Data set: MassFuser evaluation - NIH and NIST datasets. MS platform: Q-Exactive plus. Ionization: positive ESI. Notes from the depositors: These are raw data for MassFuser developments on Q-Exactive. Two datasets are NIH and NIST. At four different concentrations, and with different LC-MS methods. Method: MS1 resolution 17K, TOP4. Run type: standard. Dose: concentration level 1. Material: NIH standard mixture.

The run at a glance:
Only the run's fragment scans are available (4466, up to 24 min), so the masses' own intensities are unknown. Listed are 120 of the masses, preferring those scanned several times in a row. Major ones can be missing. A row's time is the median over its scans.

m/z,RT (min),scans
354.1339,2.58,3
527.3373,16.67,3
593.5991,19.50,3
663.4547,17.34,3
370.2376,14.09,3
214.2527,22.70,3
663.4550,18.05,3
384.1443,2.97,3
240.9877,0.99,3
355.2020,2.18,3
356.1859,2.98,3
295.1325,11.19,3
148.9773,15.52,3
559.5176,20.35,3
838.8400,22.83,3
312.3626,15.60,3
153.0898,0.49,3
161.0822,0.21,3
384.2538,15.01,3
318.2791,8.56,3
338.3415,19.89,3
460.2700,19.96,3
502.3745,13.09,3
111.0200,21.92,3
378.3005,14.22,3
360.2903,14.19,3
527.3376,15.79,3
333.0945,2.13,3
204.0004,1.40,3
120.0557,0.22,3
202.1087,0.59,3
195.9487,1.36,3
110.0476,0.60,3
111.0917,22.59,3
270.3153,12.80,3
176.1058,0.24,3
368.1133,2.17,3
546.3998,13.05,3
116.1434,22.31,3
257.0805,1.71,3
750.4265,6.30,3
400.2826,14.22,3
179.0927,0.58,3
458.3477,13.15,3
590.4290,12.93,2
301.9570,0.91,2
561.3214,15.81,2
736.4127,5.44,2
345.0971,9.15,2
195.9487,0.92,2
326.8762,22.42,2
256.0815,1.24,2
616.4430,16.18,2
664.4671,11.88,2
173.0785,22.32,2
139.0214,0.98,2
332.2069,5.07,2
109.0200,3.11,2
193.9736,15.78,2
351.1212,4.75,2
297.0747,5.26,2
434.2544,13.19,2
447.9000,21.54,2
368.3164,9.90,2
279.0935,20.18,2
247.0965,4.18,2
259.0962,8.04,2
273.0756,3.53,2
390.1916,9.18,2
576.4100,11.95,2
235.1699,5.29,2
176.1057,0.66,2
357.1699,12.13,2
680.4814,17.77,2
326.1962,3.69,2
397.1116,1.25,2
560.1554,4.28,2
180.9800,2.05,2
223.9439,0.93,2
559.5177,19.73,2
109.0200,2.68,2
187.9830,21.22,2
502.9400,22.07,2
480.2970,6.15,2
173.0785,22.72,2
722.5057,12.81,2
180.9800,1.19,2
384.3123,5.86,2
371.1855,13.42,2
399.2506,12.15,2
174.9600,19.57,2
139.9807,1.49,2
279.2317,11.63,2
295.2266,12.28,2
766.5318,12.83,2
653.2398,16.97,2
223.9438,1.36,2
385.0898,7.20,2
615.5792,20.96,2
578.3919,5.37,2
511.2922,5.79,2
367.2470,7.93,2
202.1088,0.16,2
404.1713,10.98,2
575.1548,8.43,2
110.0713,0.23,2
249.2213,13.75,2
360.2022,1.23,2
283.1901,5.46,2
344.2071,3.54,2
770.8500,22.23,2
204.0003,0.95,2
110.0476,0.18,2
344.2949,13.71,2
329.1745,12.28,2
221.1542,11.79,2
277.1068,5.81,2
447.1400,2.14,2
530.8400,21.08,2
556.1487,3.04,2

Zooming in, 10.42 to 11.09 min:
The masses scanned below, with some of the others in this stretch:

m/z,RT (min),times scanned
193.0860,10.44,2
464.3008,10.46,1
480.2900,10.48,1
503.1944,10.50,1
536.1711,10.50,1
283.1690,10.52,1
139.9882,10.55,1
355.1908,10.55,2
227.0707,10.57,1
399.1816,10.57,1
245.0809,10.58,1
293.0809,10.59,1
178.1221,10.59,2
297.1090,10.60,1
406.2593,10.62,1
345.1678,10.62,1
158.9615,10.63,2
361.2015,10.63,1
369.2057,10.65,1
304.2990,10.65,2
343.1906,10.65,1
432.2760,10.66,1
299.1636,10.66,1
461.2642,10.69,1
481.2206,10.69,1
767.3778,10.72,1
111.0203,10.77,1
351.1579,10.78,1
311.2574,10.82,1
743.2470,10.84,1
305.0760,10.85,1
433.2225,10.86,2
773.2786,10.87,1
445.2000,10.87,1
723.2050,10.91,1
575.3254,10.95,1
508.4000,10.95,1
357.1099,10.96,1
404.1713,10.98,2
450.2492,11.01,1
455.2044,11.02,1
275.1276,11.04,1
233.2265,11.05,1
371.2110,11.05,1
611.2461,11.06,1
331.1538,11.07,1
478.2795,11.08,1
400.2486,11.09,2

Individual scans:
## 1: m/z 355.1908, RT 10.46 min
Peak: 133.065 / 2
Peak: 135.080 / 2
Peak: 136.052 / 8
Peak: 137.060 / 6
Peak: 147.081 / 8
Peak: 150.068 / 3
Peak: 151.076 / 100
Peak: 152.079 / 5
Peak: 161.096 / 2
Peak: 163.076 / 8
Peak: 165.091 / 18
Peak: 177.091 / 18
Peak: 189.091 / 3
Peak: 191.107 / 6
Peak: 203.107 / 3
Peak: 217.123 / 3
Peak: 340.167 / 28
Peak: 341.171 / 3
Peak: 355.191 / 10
The ion is C22H27O4+.
Annotated peaks: 355.191 = C22H27O4+ (precursor) | 340.167 = C21H24O4+• | 191.107 = C12H15O2+ | 177.091 = C11H13O2+ | 165.091 = C10H13O2+ | 163.076 = C10H11O2+ | 151.076 = C9H11O2+ | 147.081 = C10H11O+ | 137.060 = C8H9O2+

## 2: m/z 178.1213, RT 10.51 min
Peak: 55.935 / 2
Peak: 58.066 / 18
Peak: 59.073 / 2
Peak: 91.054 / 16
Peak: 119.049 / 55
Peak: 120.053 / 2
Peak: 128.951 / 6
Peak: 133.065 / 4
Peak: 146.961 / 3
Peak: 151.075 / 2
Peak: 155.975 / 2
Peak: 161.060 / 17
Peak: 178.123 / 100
Low-mass fragments fit 91.054 C7H7+, 58.066 C3H8N+.

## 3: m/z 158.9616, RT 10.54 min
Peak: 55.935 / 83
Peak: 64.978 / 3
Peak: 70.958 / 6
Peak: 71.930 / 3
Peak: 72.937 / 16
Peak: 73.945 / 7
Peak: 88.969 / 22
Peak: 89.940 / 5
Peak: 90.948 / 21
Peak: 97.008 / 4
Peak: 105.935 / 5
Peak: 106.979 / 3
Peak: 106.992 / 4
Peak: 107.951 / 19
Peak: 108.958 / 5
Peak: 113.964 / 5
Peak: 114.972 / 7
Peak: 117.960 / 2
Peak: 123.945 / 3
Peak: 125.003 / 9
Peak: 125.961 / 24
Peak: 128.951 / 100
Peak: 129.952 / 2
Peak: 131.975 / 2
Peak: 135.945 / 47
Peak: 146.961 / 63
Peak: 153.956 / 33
Likely salt cluster ion.

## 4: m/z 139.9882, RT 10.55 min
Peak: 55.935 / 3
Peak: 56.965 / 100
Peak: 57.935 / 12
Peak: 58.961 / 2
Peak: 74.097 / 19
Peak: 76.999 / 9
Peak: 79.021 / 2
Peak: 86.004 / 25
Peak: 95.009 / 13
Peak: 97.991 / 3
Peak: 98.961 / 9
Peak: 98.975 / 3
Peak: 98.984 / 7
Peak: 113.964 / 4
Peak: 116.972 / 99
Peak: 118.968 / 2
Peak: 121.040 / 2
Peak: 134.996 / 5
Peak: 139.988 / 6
Likely inorganic or metal-containing ion.

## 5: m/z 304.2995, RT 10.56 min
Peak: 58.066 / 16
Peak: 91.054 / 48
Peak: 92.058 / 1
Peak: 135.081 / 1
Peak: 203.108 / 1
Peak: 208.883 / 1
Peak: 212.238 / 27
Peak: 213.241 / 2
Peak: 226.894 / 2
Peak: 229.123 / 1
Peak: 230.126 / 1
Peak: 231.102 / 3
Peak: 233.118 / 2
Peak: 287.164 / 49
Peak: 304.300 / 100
Likely Benzododecinium, CCCCCCCCCCCC[N+](C)(C)Cc1ccccc1 or a close isomer (C21H38N, [M]+). Likely class: Benzene and substituted derivatives.
Annotated peaks: 304.300 = C21H38N+ (precursor) | 212.238 = C14H30N+ loss of C7H8 | 91.054 = C7H7+ | 58.066 = C3H8N+

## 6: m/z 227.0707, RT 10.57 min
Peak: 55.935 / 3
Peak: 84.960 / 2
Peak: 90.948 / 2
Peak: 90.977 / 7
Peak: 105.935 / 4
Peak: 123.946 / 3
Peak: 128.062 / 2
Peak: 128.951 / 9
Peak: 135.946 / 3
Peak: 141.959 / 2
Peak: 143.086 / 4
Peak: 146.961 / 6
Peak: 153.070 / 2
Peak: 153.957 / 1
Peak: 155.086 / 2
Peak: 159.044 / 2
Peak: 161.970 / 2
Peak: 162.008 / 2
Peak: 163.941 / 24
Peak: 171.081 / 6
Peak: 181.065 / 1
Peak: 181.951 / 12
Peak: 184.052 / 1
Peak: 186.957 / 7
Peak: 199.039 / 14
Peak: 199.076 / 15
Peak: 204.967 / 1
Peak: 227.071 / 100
Tentative composition C14H11O3+.

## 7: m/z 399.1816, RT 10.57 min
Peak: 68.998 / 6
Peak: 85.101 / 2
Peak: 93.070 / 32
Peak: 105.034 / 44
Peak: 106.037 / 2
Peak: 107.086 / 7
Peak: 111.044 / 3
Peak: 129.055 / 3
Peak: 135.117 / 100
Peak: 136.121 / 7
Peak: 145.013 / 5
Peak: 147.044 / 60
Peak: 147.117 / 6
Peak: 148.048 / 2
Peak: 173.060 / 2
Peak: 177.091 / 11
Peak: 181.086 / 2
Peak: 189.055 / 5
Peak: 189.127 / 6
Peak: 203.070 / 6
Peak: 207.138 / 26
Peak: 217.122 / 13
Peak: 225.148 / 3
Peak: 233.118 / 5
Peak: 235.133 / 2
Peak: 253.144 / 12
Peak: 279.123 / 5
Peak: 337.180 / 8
Candidate ion formulas, none certain: C23H27O6+, score 0.26. Low-mass fragments fit 147.117 C11H15+, 135.117 C10H15+, 107.086 C8H11+, 93.070 C7H9+.

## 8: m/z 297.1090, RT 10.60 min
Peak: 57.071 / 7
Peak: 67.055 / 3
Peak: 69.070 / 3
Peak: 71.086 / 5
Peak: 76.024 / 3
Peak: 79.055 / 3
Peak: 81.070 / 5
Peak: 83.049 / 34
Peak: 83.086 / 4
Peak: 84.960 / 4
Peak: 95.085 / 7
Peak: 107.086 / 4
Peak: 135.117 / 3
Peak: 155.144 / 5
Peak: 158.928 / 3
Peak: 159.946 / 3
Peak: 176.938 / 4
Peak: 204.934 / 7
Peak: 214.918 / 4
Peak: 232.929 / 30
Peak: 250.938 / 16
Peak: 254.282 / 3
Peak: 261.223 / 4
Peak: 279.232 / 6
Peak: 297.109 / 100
The ion is C16H18NaO4+. This ion alone may not settle the call.

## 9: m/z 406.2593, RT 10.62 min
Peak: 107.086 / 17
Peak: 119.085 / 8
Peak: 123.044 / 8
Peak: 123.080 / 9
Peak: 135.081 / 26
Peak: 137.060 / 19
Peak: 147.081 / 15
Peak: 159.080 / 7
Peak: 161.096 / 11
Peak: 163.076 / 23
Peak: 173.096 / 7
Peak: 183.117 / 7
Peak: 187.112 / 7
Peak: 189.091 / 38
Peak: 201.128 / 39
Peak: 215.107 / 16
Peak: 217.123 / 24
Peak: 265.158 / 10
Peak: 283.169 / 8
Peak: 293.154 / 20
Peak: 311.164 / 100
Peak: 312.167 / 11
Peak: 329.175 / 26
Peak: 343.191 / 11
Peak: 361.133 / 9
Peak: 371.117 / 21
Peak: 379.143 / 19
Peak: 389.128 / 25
Likely formula C23H32O5 ([M+NH4]+, ion C23H36NO5+).
Annotated peaks: 343.191 = C21H27O4+ | 329.175 = C20H25O4+ | 311.164 = C20H23O3+ | 293.154 = C20H21O2+ | 217.123 = C14H17O2+ | 215.107 = C14H15O2+ | 201.128 = C14H17O+ | 189.091 = C12H13O2+ | 187.112 = C13H15O+ | 183.117 = C14H15+ | 173.096 = C12H13O+ | 163.076 = C10H11O2+ | 161.096 = C11H13O+ | 159.080 = C11H11O+ | 147.081 = C10H11O+ | 137.060 = C8H9O2+ | 135.081 = C9H11O+ | 123.080 = C8H11O+ | 123.044 = C7H7O2+ | 119.085 = C9H11+ | 107.086 = C8H11+

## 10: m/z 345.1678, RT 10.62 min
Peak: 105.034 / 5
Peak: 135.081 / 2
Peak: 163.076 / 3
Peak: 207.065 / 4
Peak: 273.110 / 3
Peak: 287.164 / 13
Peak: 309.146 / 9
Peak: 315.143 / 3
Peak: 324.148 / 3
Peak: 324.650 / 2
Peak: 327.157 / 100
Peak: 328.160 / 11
Likely formula C18H26O5 ([M+Na]+, ion C18H26NaO5+).
Annotated peaks: 327.157 = C18H24NaO4+ loss of H2O | 287.164 = C18H23O3+ | 105.034 = C7H5O+

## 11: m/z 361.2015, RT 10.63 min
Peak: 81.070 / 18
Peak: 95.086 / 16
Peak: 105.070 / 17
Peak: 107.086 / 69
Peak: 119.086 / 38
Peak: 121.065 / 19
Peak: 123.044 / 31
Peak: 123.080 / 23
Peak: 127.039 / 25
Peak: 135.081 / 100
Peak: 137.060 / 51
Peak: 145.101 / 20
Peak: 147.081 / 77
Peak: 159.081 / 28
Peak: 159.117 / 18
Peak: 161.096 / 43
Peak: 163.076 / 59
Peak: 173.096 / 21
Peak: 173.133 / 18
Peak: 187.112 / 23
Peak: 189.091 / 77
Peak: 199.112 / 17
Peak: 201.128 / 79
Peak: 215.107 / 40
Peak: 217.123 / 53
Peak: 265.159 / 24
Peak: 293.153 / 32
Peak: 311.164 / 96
Likely formula C21H28O5 ([M+H]+, ion C21H29O5+).
Annotated peaks: 311.164 = C20H23O3+ | 293.153 = C20H21O2+ | 265.159 = C19H21O+ | 217.123 = C14H17O2+ | 215.107 = C14H15O2+ | 201.128 = C14H17O+ | 199.112 = C14H15O+ | 189.091 = C12H13O2+ | 187.112 = C13H15O+ | 173.133 = C13H17+ | 173.096 = C12H13O+ | 163.076 = C10H11O2+ | 161.096 = C11H13O+ | 159.117 = C12H15+ | 159.081 = C11H11O+ | 147.081 = C10H11O+ | 145.101 = C11H13+ | 137.060 = C8H9O2+ | 135.081 = C9H11O+ | 127.039 = C6H7O3+ | 123.080 = C8H11O+ | 123.044 = C7H7O2+ | 121.065 = C8H9O+ | 119.086 = C9H11+ | 107.086 = C8H11+ | 105.070 = C8H9+ | 95.086 = C7H11+ | 81.070 = C6H9+
Structure candidates for C21H28O5 [M+H]+, most likely first: COC1(CC(C)=CCCC(C)=CC2CC(C)=CC(=O)O2)C=C(C)C(=O)O1 (in silico): 8% | COC1(CC=C(C)CCC=C(C)C2CC=C(C)C(=O)O2)OC(=O)C=C1C (in silico): 3% | COC1(C=C(C)CCCC(C)=CCCC2=CC(=O)OC2)C=C(C)C(=O)O1 (in silico): 3% | something else: 86%

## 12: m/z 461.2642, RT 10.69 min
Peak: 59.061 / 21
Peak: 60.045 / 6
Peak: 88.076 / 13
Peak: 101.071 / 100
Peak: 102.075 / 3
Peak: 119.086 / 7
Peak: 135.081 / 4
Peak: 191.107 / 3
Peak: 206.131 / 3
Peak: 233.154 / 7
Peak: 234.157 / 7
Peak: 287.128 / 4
Candidate ion formulas, none certain: C25H37N2O6+, score 0.49. Low-mass fragments fit 119.086 C9H11+, 101.071 C4H9N2O+, 88.076 C4H10NO+, 60.045 C2H6NO+, 59.061 C2H7N2+.

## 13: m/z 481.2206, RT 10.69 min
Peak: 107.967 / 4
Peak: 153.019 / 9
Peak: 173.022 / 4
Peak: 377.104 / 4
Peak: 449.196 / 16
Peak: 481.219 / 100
The ion is C26H34NaO7+. This ion alone may not settle the call.

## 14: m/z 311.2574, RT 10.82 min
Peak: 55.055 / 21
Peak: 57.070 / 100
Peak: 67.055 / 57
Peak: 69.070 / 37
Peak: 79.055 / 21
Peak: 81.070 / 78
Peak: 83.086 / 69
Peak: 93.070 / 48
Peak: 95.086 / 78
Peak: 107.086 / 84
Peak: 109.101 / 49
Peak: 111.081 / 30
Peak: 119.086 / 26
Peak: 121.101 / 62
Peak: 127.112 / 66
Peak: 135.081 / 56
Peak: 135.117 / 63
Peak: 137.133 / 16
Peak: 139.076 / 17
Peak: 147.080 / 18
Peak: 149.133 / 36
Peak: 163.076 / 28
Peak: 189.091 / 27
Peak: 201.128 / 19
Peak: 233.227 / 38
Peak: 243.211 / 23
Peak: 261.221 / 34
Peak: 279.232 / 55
Probably FA 18:2;O methyl ester, C19H34O3, as [M+H]+.
Annotated peaks: 279.232 = C18H31O2+ loss of CH4O | 261.221 = C18H29O+ | 243.211 = C18H27+ | 233.227 = C17H29+ loss of C2H6O3 | 149.133 = C11H17+ | 147.080 = C10H11O+ | 139.076 = C8H11O2+ | 137.133 = C10H17+ | 135.117 = C10H15+ | 135.081 = C9H11O+ | 127.112 = C8H15O+ | 121.101 = C9H13+ | 119.086 = C9H11+ | 111.081 = C7H11O+ | 109.101 = C8H13+ | 107.086 = C8H11+ | 95.086 = C7H11+ | 93.070 = C7H9+ | 83.086 = C6H11+ | 81.070 = C6H9+ | 79.055 = C6H7+ | 69.070 = C5H9+ | 67.055 = C5H7+ | 57.070 = C4H9+ | 55.055 = C4H7+

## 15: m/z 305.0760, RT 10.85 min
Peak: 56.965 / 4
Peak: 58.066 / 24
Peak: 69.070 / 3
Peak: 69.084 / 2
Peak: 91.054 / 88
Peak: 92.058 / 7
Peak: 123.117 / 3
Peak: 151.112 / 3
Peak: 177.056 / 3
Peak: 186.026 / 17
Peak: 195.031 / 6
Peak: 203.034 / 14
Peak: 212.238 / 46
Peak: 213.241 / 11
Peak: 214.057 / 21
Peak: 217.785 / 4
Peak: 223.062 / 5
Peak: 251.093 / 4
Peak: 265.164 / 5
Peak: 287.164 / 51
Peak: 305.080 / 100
Low-mass fragments fit 91.054 C7H7+, 58.066 C3H8N+.

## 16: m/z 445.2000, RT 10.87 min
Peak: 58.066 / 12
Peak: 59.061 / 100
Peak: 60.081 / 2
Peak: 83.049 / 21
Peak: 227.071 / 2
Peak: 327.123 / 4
Candidate ion formulas, none certain: C19H30N6NaO3S+, score 0.21; C20H33N2O7S+, score 0.17. Low-mass fragments fit 83.049 C5H7O+, 59.061 C2H7N2+, 58.066 C3H8N+.

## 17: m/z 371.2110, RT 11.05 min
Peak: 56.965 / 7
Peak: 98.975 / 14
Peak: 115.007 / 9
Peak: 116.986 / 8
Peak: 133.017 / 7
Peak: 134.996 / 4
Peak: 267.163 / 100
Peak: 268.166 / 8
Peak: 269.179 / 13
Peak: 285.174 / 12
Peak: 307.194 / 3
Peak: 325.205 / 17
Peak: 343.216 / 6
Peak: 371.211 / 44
Candidate ion formulas, none certain: C17H31N4O3S+, score 0.30; C16H37O5P2+, score 0.13. Mass differences fit CH2O2 to 325.205.

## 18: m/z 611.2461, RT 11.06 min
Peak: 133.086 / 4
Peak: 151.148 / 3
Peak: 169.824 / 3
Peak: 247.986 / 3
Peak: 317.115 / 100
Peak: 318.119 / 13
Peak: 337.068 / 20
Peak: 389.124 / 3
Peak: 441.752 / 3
Candidate ion formulas, none certain: C28H39N2O13+, score 0.09.

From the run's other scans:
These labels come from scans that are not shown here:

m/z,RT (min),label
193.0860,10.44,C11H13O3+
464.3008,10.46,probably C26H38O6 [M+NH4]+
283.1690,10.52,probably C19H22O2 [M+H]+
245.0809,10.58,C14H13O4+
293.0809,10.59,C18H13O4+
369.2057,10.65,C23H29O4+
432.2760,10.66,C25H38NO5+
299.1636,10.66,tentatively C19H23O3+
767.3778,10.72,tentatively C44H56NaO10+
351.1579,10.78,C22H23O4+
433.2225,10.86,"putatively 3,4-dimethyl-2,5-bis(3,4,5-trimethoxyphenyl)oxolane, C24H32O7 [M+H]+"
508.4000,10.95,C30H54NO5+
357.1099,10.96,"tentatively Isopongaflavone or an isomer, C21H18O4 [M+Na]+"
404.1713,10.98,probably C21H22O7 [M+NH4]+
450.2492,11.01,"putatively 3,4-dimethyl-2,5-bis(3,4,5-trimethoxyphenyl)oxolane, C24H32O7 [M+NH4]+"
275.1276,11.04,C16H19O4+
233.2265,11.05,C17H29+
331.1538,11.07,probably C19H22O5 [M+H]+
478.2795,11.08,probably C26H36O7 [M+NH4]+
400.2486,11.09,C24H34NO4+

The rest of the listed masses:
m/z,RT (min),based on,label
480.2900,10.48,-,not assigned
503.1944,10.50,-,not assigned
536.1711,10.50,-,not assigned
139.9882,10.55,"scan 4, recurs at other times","probably an inorganic or metal-containing ion (perhaps background, or a peak's tail)"
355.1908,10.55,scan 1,C22H27O4+
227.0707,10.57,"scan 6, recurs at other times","tentatively C14H11O3+ (perhaps background, or a peak's tail)"
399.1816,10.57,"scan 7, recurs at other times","not assigned (perhaps background, or a peak's tail)"
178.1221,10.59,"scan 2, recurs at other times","not assigned (perhaps background, or a peak's tail)"
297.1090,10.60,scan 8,probably C16H18NaO4+
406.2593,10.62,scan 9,probably C23H32O5 [M+NH4]+
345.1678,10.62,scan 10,probably C18H26O5 [M+Na]+
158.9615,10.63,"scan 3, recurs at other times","probably a salt cluster ion (perhaps background, or a peak's tail)"
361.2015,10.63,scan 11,probably C21H28O5 [M+H]+
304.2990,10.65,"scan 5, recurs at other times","likely Benzododecinium or an isomer, C21H38N [M]+, usually a lab contaminant (perhaps background, or a peak's tail)"
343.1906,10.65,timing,probably [M+H-H2O]+ of the molecule that gives 361.2015 (C21H28O5)
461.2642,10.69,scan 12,not assigned
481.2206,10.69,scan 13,probably C26H34NaO7+
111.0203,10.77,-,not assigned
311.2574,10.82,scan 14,"likely FA 18:2;O methyl ester, C19H34O3 [M+H]+"
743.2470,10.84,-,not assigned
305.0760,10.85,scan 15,not assigned
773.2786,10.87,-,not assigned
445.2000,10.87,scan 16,not assigned
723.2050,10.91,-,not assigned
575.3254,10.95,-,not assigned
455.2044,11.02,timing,probably [M+Na]+ of the molecule that gives 450.2492 (C24H32O7)
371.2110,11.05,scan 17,not assigned
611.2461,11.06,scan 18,not assigned

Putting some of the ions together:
- At 10.63 min, 2 masses probably come from one molecule, C21H28O5: 361.2015 [M+H]+ and 343.1906 [M+H-H2O]+.
- At 11.01 min, 2 masses probably come from one molecule, putatively 3,4-dimethyl-2,5-bis(3,4,5-trimethoxyphenyl)oxolane (C24H32O7): 450.2492 [M+NH4]+ and 455.2044 [M+Na]+.